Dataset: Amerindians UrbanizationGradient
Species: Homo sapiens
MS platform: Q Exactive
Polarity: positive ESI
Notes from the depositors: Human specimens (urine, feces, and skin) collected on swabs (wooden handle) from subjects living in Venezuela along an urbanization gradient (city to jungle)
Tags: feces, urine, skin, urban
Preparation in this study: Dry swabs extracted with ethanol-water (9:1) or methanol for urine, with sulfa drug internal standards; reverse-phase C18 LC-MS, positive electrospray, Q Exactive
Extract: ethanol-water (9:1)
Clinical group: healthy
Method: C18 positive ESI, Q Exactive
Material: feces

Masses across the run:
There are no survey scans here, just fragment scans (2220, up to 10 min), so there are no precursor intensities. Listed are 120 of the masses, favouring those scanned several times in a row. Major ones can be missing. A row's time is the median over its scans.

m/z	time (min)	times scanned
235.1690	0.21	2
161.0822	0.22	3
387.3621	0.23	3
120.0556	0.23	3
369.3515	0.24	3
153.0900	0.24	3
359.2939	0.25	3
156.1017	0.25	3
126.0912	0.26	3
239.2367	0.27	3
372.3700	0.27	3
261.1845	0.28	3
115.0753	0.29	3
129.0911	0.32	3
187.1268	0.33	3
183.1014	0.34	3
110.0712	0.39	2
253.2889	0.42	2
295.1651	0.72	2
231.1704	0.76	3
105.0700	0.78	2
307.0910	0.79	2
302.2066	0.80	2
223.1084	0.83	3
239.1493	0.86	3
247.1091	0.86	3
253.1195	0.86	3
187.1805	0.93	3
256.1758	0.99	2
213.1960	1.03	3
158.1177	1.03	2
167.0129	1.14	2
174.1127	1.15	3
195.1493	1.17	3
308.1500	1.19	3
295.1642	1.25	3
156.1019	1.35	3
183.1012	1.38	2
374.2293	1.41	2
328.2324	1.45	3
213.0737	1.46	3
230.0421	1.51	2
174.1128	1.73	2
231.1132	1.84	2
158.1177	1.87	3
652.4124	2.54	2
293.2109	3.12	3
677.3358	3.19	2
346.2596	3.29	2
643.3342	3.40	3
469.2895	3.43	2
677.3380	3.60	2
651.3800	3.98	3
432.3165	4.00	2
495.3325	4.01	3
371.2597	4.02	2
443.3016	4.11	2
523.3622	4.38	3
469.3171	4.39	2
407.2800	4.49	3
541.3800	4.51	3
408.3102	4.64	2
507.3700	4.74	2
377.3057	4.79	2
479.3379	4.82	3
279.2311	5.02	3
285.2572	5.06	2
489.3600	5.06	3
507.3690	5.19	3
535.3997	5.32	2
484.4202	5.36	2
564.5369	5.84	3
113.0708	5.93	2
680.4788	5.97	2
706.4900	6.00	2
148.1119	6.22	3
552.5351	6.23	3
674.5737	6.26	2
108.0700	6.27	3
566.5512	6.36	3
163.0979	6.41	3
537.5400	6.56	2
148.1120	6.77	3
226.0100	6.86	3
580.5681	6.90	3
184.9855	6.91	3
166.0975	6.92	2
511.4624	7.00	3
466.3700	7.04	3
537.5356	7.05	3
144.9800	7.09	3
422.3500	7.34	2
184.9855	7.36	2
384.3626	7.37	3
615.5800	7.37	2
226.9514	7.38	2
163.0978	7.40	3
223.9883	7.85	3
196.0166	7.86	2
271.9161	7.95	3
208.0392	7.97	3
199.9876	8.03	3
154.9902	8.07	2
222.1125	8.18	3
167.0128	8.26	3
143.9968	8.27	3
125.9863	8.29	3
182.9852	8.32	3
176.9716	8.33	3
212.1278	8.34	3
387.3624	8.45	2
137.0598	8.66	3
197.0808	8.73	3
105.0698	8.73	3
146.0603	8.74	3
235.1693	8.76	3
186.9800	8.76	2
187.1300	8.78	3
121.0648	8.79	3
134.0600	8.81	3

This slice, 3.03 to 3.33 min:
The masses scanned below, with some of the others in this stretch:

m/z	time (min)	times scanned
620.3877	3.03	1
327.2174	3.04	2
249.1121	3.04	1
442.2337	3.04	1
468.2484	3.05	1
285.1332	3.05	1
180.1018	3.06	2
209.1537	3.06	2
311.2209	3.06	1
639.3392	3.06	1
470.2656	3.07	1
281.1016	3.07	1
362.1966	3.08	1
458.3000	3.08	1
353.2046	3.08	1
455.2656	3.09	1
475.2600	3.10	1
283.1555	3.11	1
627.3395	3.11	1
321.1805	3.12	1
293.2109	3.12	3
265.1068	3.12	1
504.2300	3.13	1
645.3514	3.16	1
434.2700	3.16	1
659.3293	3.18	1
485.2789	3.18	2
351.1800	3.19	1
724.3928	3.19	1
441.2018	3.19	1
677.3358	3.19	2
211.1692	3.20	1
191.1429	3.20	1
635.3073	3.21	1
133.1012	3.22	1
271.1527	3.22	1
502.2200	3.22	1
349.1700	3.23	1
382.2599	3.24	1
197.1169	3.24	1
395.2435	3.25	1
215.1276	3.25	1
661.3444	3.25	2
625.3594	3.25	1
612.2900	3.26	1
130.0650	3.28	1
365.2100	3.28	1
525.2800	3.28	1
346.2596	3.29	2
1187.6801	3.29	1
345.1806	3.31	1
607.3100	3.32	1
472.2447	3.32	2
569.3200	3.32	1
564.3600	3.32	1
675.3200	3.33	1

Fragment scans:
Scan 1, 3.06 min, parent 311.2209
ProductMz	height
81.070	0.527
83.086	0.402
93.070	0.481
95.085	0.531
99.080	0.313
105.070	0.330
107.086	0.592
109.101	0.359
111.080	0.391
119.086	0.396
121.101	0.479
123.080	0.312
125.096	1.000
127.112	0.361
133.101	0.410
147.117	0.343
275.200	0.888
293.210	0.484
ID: Composition C18H31O4+; not identified further.
Peak formulas, by exact mass: 81.070 C6H9+ | 83.086 C6H11+ | 93.070 C7H9+ | 95.085 C7H11+ | 99.080 C6H11O+ | 105.070 C8H9+ | 107.086 C8H11+ | 109.101 C8H13+ | 111.080 C7H11O+ | 119.086 C9H11+ (loss of C9H20O4) | 123.080 C8H11O+ (loss of C10H20O3) | 125.096 C8H13O+ (loss of C10H18O3) | 127.112 C8H15O+ (loss of C10H16O3) | 133.101 C10H13+ (loss of C8H18O4) | 147.117 C11H15+ (loss of C7H16O4) | 275.200 C18H27O2+ (loss of 2 H2O) | 293.210 C18H29O3+ (loss of H2O)

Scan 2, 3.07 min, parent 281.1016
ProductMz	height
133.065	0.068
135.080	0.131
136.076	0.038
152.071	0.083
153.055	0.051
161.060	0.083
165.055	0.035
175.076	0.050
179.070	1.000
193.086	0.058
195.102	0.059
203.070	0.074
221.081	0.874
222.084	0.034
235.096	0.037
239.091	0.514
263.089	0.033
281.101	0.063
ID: Likely formula C14H16O6 ([M+H]+, ion C14H17O6+).
Peak formulas, by exact mass: 133.065 C9H9O+ (loss of C5H8O5) | 135.080 C9H11O+ (loss of C5H6O5) | 153.055 C8H9O3+ (loss of C6H8O3) | 161.060 C10H9O2+ (loss of C4H8O4) | 175.076 C11H11O2+ (loss of C3H6O4) | 179.070 C10H11O3+ (loss of C4H6O3) | 193.086 C11H13O3+ (loss of C3H4O3) | 195.102 C11H15O3+ (loss of C3H2O3) | 203.070 C12H11O3+ (loss of C2H6O3) | 221.081 C12H13O4+ (loss of C2H4O2) | 239.091 C12H15O5+ (loss of C2H2O) | 281.101 C14H17O6+ (precursor)

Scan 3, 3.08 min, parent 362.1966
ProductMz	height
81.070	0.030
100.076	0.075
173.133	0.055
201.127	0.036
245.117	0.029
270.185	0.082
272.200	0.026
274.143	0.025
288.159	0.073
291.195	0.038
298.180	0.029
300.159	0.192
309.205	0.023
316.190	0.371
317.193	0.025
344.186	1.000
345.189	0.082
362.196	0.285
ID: Likely formula C20H27NO5 ([M+H]+, ion C20H28NO5+).
Peak formulas, by exact mass: 100.076 C5H10NO+ | 173.133 C13H17+ (loss of C7H11NO5) | 270.185 C18H24NO+ (loss of C2H4O4) | 288.159 C17H22NO3+ (loss of C3H6O2) | 300.159 C18H22NO3+ (loss of C2H6O2) | 316.190 C19H26NO3+ (loss of CH2O2) | 344.186 C20H26NO4+ (loss of H2O) | 362.196 C20H28NO5+ (precursor)

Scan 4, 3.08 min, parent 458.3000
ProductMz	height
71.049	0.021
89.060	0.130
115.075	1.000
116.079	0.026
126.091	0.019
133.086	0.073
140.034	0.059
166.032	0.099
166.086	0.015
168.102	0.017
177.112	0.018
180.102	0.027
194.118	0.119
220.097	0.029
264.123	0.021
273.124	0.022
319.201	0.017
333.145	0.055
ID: Likely formula C20H40O10 ([M+NH4]+, ion C20H44NO10+).
Candidates for C20H40O10 [M+NH4]+, with the chance of each: 8% C=COCCOCCOCCOCCOCCOCCOCCOCCOCCO (in silico) | 5% CCCOC(=O)CCOCCOCCOCCOCCOCCOCCOCCO (in silico) | 87% none of these
Peak formulas, by exact mass: 89.060 C4H9O2+ | 115.075 C6H11O2+ | 133.086 C6H13O3+ | 194.118 C11H16NO2+

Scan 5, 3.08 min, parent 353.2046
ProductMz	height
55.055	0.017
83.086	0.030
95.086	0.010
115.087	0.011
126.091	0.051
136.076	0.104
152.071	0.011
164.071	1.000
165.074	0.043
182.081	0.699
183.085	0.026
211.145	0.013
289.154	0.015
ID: Ion formula probably C18H29N2O5+.
Peak formulas, by exact mass: 126.091 C7H12NO+ | 136.076 C8H10NO+ | 164.071 C9H10NO2+ (loss of C9H19NO3) | 182.081 C9H12NO3+ (loss of C9H17NO2)

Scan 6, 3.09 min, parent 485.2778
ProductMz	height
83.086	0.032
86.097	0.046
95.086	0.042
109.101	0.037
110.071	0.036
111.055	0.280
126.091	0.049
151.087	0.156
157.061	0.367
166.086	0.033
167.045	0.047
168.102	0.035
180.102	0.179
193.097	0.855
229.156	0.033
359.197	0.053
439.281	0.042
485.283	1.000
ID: Fragments with one fitting formula: 111.055 C5H7N2O+, 86.097 C5H12N+. Formula: undetermined. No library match.

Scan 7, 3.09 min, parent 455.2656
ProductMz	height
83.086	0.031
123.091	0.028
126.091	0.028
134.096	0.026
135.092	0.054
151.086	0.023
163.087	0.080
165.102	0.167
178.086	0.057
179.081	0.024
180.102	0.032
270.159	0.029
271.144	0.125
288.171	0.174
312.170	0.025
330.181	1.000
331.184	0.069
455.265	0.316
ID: Composition C25H35N4O4+; not identified further.
Peak formulas, by exact mass: 135.092 C8H11N2+ | 163.087 C9H11N2O+ | 165.102 C9H13N2O+ | 178.086 C10H12NO2+ | 271.144 C16H19N2O2+ (loss of C9H16N2O2) | 288.171 C16H22N3O2+ (loss of C9H13NO2) | 330.181 C18H24N3O3+ (loss of C7H11NO) | 455.265 C25H35N4O4+ (precursor)

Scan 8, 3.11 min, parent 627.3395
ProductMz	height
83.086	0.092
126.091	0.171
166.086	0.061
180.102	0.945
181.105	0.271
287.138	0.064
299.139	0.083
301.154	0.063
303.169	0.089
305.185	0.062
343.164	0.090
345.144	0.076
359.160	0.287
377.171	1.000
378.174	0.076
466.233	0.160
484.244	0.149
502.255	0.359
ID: Likely formula C33H46N4O8 ([M+H]+, ion C33H47N4O8+). Likely class: Tetrapyrroles and derivatives.
Peak formulas, by exact mass: 83.086 C6H11+ | 126.091 C7H12NO+ | 166.086 C9H12NO2+ | 180.102 C10H14NO2+ | 287.138 C16H19N2O3+ | 299.139 C17H19N2O3+ | 301.154 C17H21N2O3+ | 303.169 C17H23N2O3+ | 305.185 C17H25N2O3+ | 343.164 C19H23N2O4+ | 345.144 C18H21N2O5+ | 359.160 C19H23N2O5+ | 377.171 C19H25N2O6+ | 466.233 C26H32N3O5+ (loss of C7H15NO3) | 484.244 C26H34N3O6+ (loss of C7H13NO2) | 502.255 C26H36N3O7+ (loss of C7H11NO)

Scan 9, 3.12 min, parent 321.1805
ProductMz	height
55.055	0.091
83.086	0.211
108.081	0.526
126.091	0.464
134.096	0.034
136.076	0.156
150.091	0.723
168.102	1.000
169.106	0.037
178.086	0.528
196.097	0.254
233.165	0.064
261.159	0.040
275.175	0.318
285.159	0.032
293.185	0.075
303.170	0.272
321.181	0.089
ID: Composition C17H25N2O4+; not identified further.
Peak formulas, by exact mass: 55.055 C4H7+ | 83.086 C6H11+ | 108.081 C7H10N+ | 126.091 C7H12NO+ (loss of C10H13NO3) | 136.076 C8H10NO+ (loss of C9H15NO3) | 150.091 C9H12NO+ (loss of C8H13NO3) | 168.102 C9H14NO2+ (loss of C8H11NO2) | 178.086 C10H12NO2+ (loss of C7H13NO2) | 196.097 C10H14NO3+ (loss of C7H11NO) | 233.165 C14H21N2O+ (loss of C3H4O3) | 275.175 C16H23N2O2+ (loss of CH2O2) | 293.185 C16H25N2O3+ (loss of CO) | 303.170 C17H23N2O3+ (loss of H2O) | 321.181 C17H25N2O4+ (precursor)

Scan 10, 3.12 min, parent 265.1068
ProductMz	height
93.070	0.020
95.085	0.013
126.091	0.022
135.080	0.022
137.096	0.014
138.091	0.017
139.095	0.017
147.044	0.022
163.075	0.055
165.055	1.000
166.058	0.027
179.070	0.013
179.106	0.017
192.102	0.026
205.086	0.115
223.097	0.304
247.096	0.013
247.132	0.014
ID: Composition C14H17O5+; not identified further.
Peak formulas, by exact mass: 163.075 C10H11O2+ (loss of C4H6O3) | 165.055 C9H9O3+ (loss of C5H8O2) | 205.086 C12H13O3+ (loss of C2H4O2) | 223.097 C12H15O4+ (loss of C2H2O)

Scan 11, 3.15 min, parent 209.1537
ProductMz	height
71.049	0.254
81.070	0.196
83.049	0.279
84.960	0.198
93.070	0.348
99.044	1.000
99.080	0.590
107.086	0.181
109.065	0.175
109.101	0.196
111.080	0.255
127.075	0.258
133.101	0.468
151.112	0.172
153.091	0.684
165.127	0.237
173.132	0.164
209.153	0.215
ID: Composition C13H21O2+; not identified further.
Peak formulas, by exact mass: 71.049 C4H7O+ (loss of C9H14O) | 81.070 C6H9+ (loss of C7H12O2) | 83.049 C5H7O+ (loss of C8H14O) | 93.070 C7H9+ (loss of C6H12O2) | 99.044 C5H7O2+ (loss of C8H14) | 99.080 C6H11O+ (loss of C7H10O) | 107.086 C8H11+ (loss of C5H10O2) | 109.065 C7H9O+ (loss of C6H12O) | 109.101 C8H13+ (loss of C5H8O2) | 111.080 C7H11O+ (loss of C6H10O) | 127.075 C7H11O2+ (loss of C6H10) | 133.101 C10H13+ (loss of C3H8O2) | 151.112 C10H15O+ (loss of C3H6O) | 153.091 C9H13O2+ (loss of C4H8) | 165.127 C11H17O+ (loss of C2H4O) | 173.132 C13H17+ (loss of 2 H2O) | 209.153 C13H21O2+ (precursor)

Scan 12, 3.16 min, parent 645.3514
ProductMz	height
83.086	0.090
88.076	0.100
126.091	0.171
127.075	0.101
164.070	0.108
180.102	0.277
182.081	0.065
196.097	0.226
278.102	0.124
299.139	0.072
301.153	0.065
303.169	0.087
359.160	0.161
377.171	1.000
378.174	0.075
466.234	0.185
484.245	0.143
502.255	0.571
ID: Likely formula C33H48N4O9 ([M+H]+, ion C33H49N4O9+).
Peak formulas, by exact mass: 83.086 C6H11+ | 88.076 C4H10NO+ | 126.091 C7H12NO+ | 127.075 C7H11O2+ | 164.070 C9H10NO2+ | 180.102 C10H14NO2+ | 182.081 C9H12NO3+ | 196.097 C10H14NO3+ | 278.102 C14H16NO5+ | 299.139 C17H19N2O3+ | 301.153 C17H21N2O3+ | 303.169 C17H23N2O3+ | 359.160 C19H23N2O5+ | 377.171 C19H25N2O6+ | 466.234 C26H32N3O5+ (loss of C7H17NO4) | 484.245 C26H34N3O6+ (loss of C7H15NO3) | 502.255 C26H36N3O7+ (loss of C7H13NO2)

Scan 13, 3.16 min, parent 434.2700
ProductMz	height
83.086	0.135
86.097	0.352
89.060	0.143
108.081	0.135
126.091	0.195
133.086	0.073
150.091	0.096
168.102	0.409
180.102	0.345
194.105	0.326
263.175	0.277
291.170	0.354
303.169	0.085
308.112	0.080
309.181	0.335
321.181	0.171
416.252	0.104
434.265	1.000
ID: Fragments with one fitting formula: 108.081 C7H10N+, 89.060 C4H9O2+, 86.097 C5H12N+, 83.086 C6H11+. Formula: undetermined. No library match.

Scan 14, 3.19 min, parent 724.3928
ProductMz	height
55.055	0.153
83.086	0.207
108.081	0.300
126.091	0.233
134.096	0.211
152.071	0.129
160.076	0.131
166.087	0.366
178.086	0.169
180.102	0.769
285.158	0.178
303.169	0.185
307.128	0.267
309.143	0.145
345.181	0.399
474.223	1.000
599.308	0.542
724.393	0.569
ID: Ion formula probably C38H54N5O9+.
Peak formulas, by exact mass: 55.055 C4H7+ | 83.086 C6H11+ | 108.081 C7H10N+ | 126.091 C7H12NO+ | 134.096 C9H12N+ | 152.071 C8H10NO2+ | 160.076 C10H10NO+ | 166.087 C9H12NO2+ | 178.086 C10H12NO2+ | 180.102 C10H14NO2+ | 307.128 C15H19N2O5+ | 345.181 C19H25N2O4+ | 724.393 C38H54N5O9+ (precursor)

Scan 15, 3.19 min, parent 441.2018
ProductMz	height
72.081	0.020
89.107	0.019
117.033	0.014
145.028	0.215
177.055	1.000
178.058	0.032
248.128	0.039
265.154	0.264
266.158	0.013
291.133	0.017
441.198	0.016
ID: Level 2: Diferuloyl putrescine | C24H28N2O6 | [M+H]+ | COc1cc(C=CC(=O)NCCCCNC(=O)C=Cc2ccc(O)c(OC)c2)ccc1O.
Peak formulas, by exact mass: 117.033 C8H5O+ | 145.028 C9H5O2+ | 177.055 C10H9O3+ feruloyl acylium | 248.128 C14H18NO3+ (piece *CCCCNC(=O)C=Cc1ccc(O)c(OC)c1) | 265.154 C14H21N2O3+ (piece *NCCCCNC(=O)C=Cc1ccc(O)c(OC)c1) | 291.133 C15H19N2O4+ (piece *C(=O)NCCCCNC(=O)C=Cc1ccc(O)c(OC)c1) | 441.198 C24H29N2O6+ (precursor)

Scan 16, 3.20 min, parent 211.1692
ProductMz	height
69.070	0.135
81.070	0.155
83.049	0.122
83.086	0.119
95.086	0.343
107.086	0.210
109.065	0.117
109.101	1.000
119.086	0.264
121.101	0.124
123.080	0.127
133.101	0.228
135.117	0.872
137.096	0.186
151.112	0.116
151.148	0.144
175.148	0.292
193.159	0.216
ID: Composition C13H23O2+; not identified further.
Peak formulas, by exact mass: 69.070 C5H9+ (loss of C8H14O2) | 81.070 C6H9+ (loss of C7H14O2) | 83.049 C5H7O+ (loss of C8H16O) | 83.086 C6H11+ (loss of C7H12O2) | 95.086 C7H11+ (loss of C6H12O2) | 107.086 C8H11+ (loss of C5H12O2) | 109.065 C7H9O+ (loss of C6H14O) | 109.101 C8H13+ (loss of C5H10O2) | 123.080 C8H11O+ (loss of C5H12O) | 133.101 C10H13+ | 135.117 C10H15+ (loss of C3H8O2) | 137.096 C9H13O+ (loss of C4H10O) | 151.112 C10H15O+ (loss of C3H8O) | 151.148 C11H19+ (loss of C2H4O2) | 175.148 C13H19+ (loss of 2 H2O) | 193.159 C13H21O+ (loss of H2O)

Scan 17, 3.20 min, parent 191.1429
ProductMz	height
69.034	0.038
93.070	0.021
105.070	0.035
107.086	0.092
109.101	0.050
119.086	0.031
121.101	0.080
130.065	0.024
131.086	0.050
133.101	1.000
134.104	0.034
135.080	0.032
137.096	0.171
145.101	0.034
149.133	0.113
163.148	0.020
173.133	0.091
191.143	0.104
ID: Composition C13H19O+; not identified further.
Candidates, with the chance of each: 5% CC1=CC(=O)CC(C)(C)C1C=CC(C)O as [M+H-H2O]+ | 5% 4-(2,6,6-Trimethylcyclohexa-1,3-dienyl)but-3-en-2-one, CC(=O)C=CC1=C(C)C=CCC1(C)C as [M+H]+ | 4% CC(=O)C=CC1C(C)=CCC(O)C1(C)C as [M+H-H2O]+ | 3% Megastigmatrienone, C=CC=CC1C(C)=CC(=O)CC1(C)C as [M+H]+ | 83% none of these
Peak formulas, by exact mass: 107.086 C8H11+ (loss of C5H8O) | 109.101 C8H13+ (loss of C5H6O) | 131.086 C10H11+ (loss of C3H8O) | 133.101 C10H13+ (loss of C3H6O) | 137.096 C9H13O+ (loss of C4H6) | 149.133 C11H17+ (loss of C2H2O) | 173.133 C13H17+ (loss of H2O) | 191.143 C13H19O+ (precursor)

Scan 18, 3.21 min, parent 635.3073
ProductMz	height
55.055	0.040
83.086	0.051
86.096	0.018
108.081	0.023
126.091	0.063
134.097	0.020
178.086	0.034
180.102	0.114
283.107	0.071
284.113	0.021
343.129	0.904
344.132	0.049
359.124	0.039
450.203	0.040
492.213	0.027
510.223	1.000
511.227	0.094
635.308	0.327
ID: Likely formula C34H42N4O8 ([M+H]+, ion C34H43N4O8+). Likely class: Tetrapyrroles and derivatives.
Peak formulas, by exact mass: 55.055 C4H7+ | 83.086 C6H11+ | 126.091 C7H12NO+ | 180.102 C10H14NO2+ | 283.107 C16H15N2O3+ | 343.129 C18H19N2O5+ | 510.223 C27H32N3O7+ (loss of C7H11NO) | 635.308 C34H43N4O8+ (precursor)

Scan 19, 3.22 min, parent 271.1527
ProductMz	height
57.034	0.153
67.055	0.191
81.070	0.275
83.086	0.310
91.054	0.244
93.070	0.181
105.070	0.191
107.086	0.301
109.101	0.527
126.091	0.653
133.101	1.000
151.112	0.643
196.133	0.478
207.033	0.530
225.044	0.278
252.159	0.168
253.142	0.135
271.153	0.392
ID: Composition C14H23O5+; not identified further.
Peak formulas, by exact mass: 57.034 C3H5O+ | 67.055 C5H7+ | 81.070 C6H9+ (loss of C8H14O5) | 83.086 C6H11+ (loss of C8H12O5) | 91.054 C7H7+ (loss of C7H16O5) | 93.070 C7H9+ (loss of C7H14O5) | 105.070 C8H9+ (loss of C6H14O5) | 107.086 C8H11+ (loss of C6H12O5) | 109.101 C8H13+ (loss of C6H10O5) | 133.101 C10H13+ (loss of C4H10O5) | 151.112 C10H15O+ (loss of C4H8O4) | 271.153 C14H23O5+ (precursor)

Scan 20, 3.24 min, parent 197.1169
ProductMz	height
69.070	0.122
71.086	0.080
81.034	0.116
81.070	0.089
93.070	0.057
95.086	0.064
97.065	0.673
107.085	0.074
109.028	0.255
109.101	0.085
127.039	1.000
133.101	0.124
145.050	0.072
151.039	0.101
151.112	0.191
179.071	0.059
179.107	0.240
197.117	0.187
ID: Composition C11H17O3+; not identified further.
Peak formulas, by exact mass: 69.070 C5H9+ (loss of C6H8O3) | 71.086 C5H11+ (loss of C6H6O3) | 81.034 C5H5O+ (loss of C6H12O2) | 81.070 C6H9+ (loss of C5H8O3) | 93.070 C7H9+ (loss of C4H8O3) | 95.086 C7H11+ (loss of C4H6O3) | 97.065 C6H9O+ (loss of C5H8O2) | 107.085 C8H11+ (loss of C3H6O3) | 109.028 C6H5O2+ (loss of C5H12O) | 109.101 C8H13+ (loss of C3H4O3) | 127.039 C6H7O3+ (loss of C5H10) | 133.101 C10H13+ (loss of CH2O2 + H2O) | 151.112 C10H15O+ (loss of CH2O2) | 179.107 C11H15O2+ (loss of H2O) | 197.117 C11H17O3+ (precursor)

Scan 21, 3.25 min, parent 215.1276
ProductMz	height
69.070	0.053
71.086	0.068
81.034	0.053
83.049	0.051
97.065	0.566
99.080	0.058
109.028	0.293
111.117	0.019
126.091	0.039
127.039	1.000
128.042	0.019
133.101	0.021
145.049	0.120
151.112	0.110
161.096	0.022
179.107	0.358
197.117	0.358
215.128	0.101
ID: Likely formula C11H18O4 ([M+H]+, ion C11H19O4+).
Peak formulas, by exact mass: 69.070 C5H9+ (loss of C6H10O4) | 71.086 C5H11+ (loss of C6H8O4) | 81.034 C5H5O+ (loss of C6H14O3) | 83.049 C5H7O+ (loss of C6H12O3) | 97.065 C6H9O+ (loss of C5H10O3) | 99.080 C6H11O+ (loss of C5H8O3) | 109.028 C6H5O2+ | 127.039 C6H7O3+ (loss of C5H12O) | 145.049 C6H9O4+ (loss of C5H10) | 151.112 C10H15O+ (loss of CH2O2 + H2O) | 179.107 C11H15O2+ (loss of 2 H2O) | 197.117 C11H17O3+ (loss of H2O) | 215.128 C11H19O4+ (precursor)

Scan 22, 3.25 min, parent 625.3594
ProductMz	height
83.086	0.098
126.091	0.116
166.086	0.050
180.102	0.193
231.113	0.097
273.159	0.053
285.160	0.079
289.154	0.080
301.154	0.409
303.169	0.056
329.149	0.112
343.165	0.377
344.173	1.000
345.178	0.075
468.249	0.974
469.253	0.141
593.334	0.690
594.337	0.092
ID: Likely formula C34H48N4O7 ([M+H]+, ion C34H49N4O7+).
Peak formulas, by exact mass: 83.086 C6H11+ | 126.091 C7H12NO+ | 166.086 C9H12NO2+ | 180.102 C10H14NO2+ | 231.113 C13H15N2O2+ | 273.159 C16H21N2O2+ | 285.160 C17H21N2O2+ | 289.154 C16H21N2O3+ | 301.154 C17H21N2O3+ | 303.169 C17H23N2O3+ | 329.149 C18H21N2O4+ | 343.165 C19H23N2O4+ | 344.173 C19H24N2O4+• | 468.249 C26H34N3O5+ (loss of C8H15NO2) | 593.334 C33H45N4O6+ (loss of CH4O)

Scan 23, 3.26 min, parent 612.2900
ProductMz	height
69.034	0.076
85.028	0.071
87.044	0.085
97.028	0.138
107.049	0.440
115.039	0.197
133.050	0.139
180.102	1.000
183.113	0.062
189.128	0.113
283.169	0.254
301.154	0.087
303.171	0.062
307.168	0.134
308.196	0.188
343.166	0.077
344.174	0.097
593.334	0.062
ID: Fragments with one fitting formula: 115.039 C5H7O3+, 87.044 C4H7O2+, 85.028 C4H5O2+, 69.034 C4H5O+. Formula: undetermined. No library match.

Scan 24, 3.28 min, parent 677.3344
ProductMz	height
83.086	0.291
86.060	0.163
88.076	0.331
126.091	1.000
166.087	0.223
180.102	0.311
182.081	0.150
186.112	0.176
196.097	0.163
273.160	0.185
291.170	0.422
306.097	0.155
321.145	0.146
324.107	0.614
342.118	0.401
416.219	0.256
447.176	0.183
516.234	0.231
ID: Fragments with one fitting formula: 88.076 C4H10NO+, 86.060 C4H8NO+, 83.086 C6H11+. Formula: undetermined. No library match.

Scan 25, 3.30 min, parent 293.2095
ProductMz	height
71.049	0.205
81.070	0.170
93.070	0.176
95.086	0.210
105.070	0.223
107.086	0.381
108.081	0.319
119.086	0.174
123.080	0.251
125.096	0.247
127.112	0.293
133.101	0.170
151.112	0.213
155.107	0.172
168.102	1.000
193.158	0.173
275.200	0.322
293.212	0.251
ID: Composition C18H29O3+; not identified further.
Peak formulas, by exact mass: 71.049 C4H7O+ | 81.070 C6H9+ | 93.070 C7H9+ | 95.086 C7H11+ (loss of C11H18O3) | 105.070 C8H9+ (loss of C10H20O3) | 107.086 C8H11+ (loss of C10H18O3) | 119.086 C9H11+ (loss of C9H18O3) | 123.080 C8H11O+ (loss of C10H18O2) | 125.096 C8H13O+ (loss of C10H16O2) | 127.112 C8H15O+ (loss of C10H14O2) | 133.101 C10H13+ (loss of C8H16O3) | 151.112 C10H15O+ (loss of C8H14O2) | 155.107 C9H15O2+ (loss of C9H14O) | 193.158 C13H21O+ (loss of C5H8O2) | 275.200 C18H27O2+ (loss of H2O) | 293.212 C18H29O3+ (precursor)

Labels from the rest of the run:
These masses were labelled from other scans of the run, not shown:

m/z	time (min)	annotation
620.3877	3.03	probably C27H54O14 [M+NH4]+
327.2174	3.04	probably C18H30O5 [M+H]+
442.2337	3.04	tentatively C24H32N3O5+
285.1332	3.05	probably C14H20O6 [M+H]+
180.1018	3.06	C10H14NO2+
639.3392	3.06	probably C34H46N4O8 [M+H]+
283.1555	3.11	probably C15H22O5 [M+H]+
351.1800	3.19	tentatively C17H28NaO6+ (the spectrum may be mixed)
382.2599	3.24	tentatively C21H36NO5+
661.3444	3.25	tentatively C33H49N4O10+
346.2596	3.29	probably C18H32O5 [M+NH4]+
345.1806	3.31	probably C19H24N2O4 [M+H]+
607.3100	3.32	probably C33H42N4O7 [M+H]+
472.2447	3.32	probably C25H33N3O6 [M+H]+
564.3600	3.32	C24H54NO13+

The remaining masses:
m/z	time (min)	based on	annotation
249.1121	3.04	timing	probably [M+H-2H2O]+ of the molecule that gives 285.1332 (C14H20O6)
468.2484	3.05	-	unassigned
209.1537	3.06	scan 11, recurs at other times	C13H21O2+ (perhaps background, or a peak's tail)
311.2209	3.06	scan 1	C18H31O4+
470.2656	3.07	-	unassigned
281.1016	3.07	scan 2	probably C14H16O6 [M+H]+
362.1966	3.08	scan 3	probably C20H27NO5 [M+H]+
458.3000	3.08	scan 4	probably C20H40O10 [M+NH4]+
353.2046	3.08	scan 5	tentatively C18H29N2O5+
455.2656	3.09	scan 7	C25H35N4O4+
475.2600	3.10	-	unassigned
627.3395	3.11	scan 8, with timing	probably [M+H-H2O]+ of the molecule that gives 645.3514 (C33H48N4O9)
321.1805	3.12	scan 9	C17H25N2O4+
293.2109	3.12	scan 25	C18H29O3+
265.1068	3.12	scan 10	C14H17O5+
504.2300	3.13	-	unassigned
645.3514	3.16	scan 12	probably C33H48N4O9 [M+H]+
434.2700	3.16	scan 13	unassigned
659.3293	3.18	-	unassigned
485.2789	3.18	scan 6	unassigned
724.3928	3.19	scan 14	tentatively C38H54N5O9+
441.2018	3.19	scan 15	putatively Diferuloyl putrescine, C24H28N2O6 [M+H]+
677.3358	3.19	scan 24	unassigned
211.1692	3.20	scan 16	C13H23O2+
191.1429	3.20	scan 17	C13H19O+
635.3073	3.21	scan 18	probably C34H42N4O8 [M+H]+
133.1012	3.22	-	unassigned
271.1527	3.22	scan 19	C14H23O5+
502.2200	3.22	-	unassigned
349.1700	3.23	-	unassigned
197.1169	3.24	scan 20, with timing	probably [M+H-H2O]+ of the molecule that gives 215.1276 (C11H18O4)
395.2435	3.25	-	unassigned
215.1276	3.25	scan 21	probably C11H18O4 [M+H]+
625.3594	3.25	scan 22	probably C34H48N4O7 [M+H]+
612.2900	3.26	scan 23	unassigned
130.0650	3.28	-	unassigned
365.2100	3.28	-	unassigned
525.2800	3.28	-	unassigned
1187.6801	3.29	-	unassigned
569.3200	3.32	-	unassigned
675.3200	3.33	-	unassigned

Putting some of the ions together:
- At 3.05 min, 2 masses probably come from one molecule, C14H20O6: 285.1332 [M+H]+ and 249.1121 [M+H-2H2O]+.
- At 3.16 min, 2 masses probably come from one molecule, C33H48N4O9: 645.3514 [M+H]+ and 627.3395 [M+H-H2O]+.
- At 3.25 min, 2 masses probably come from one molecule, C11H18O4: 215.1276 [M+H]+ and 197.1169 [M+H-H2O]+.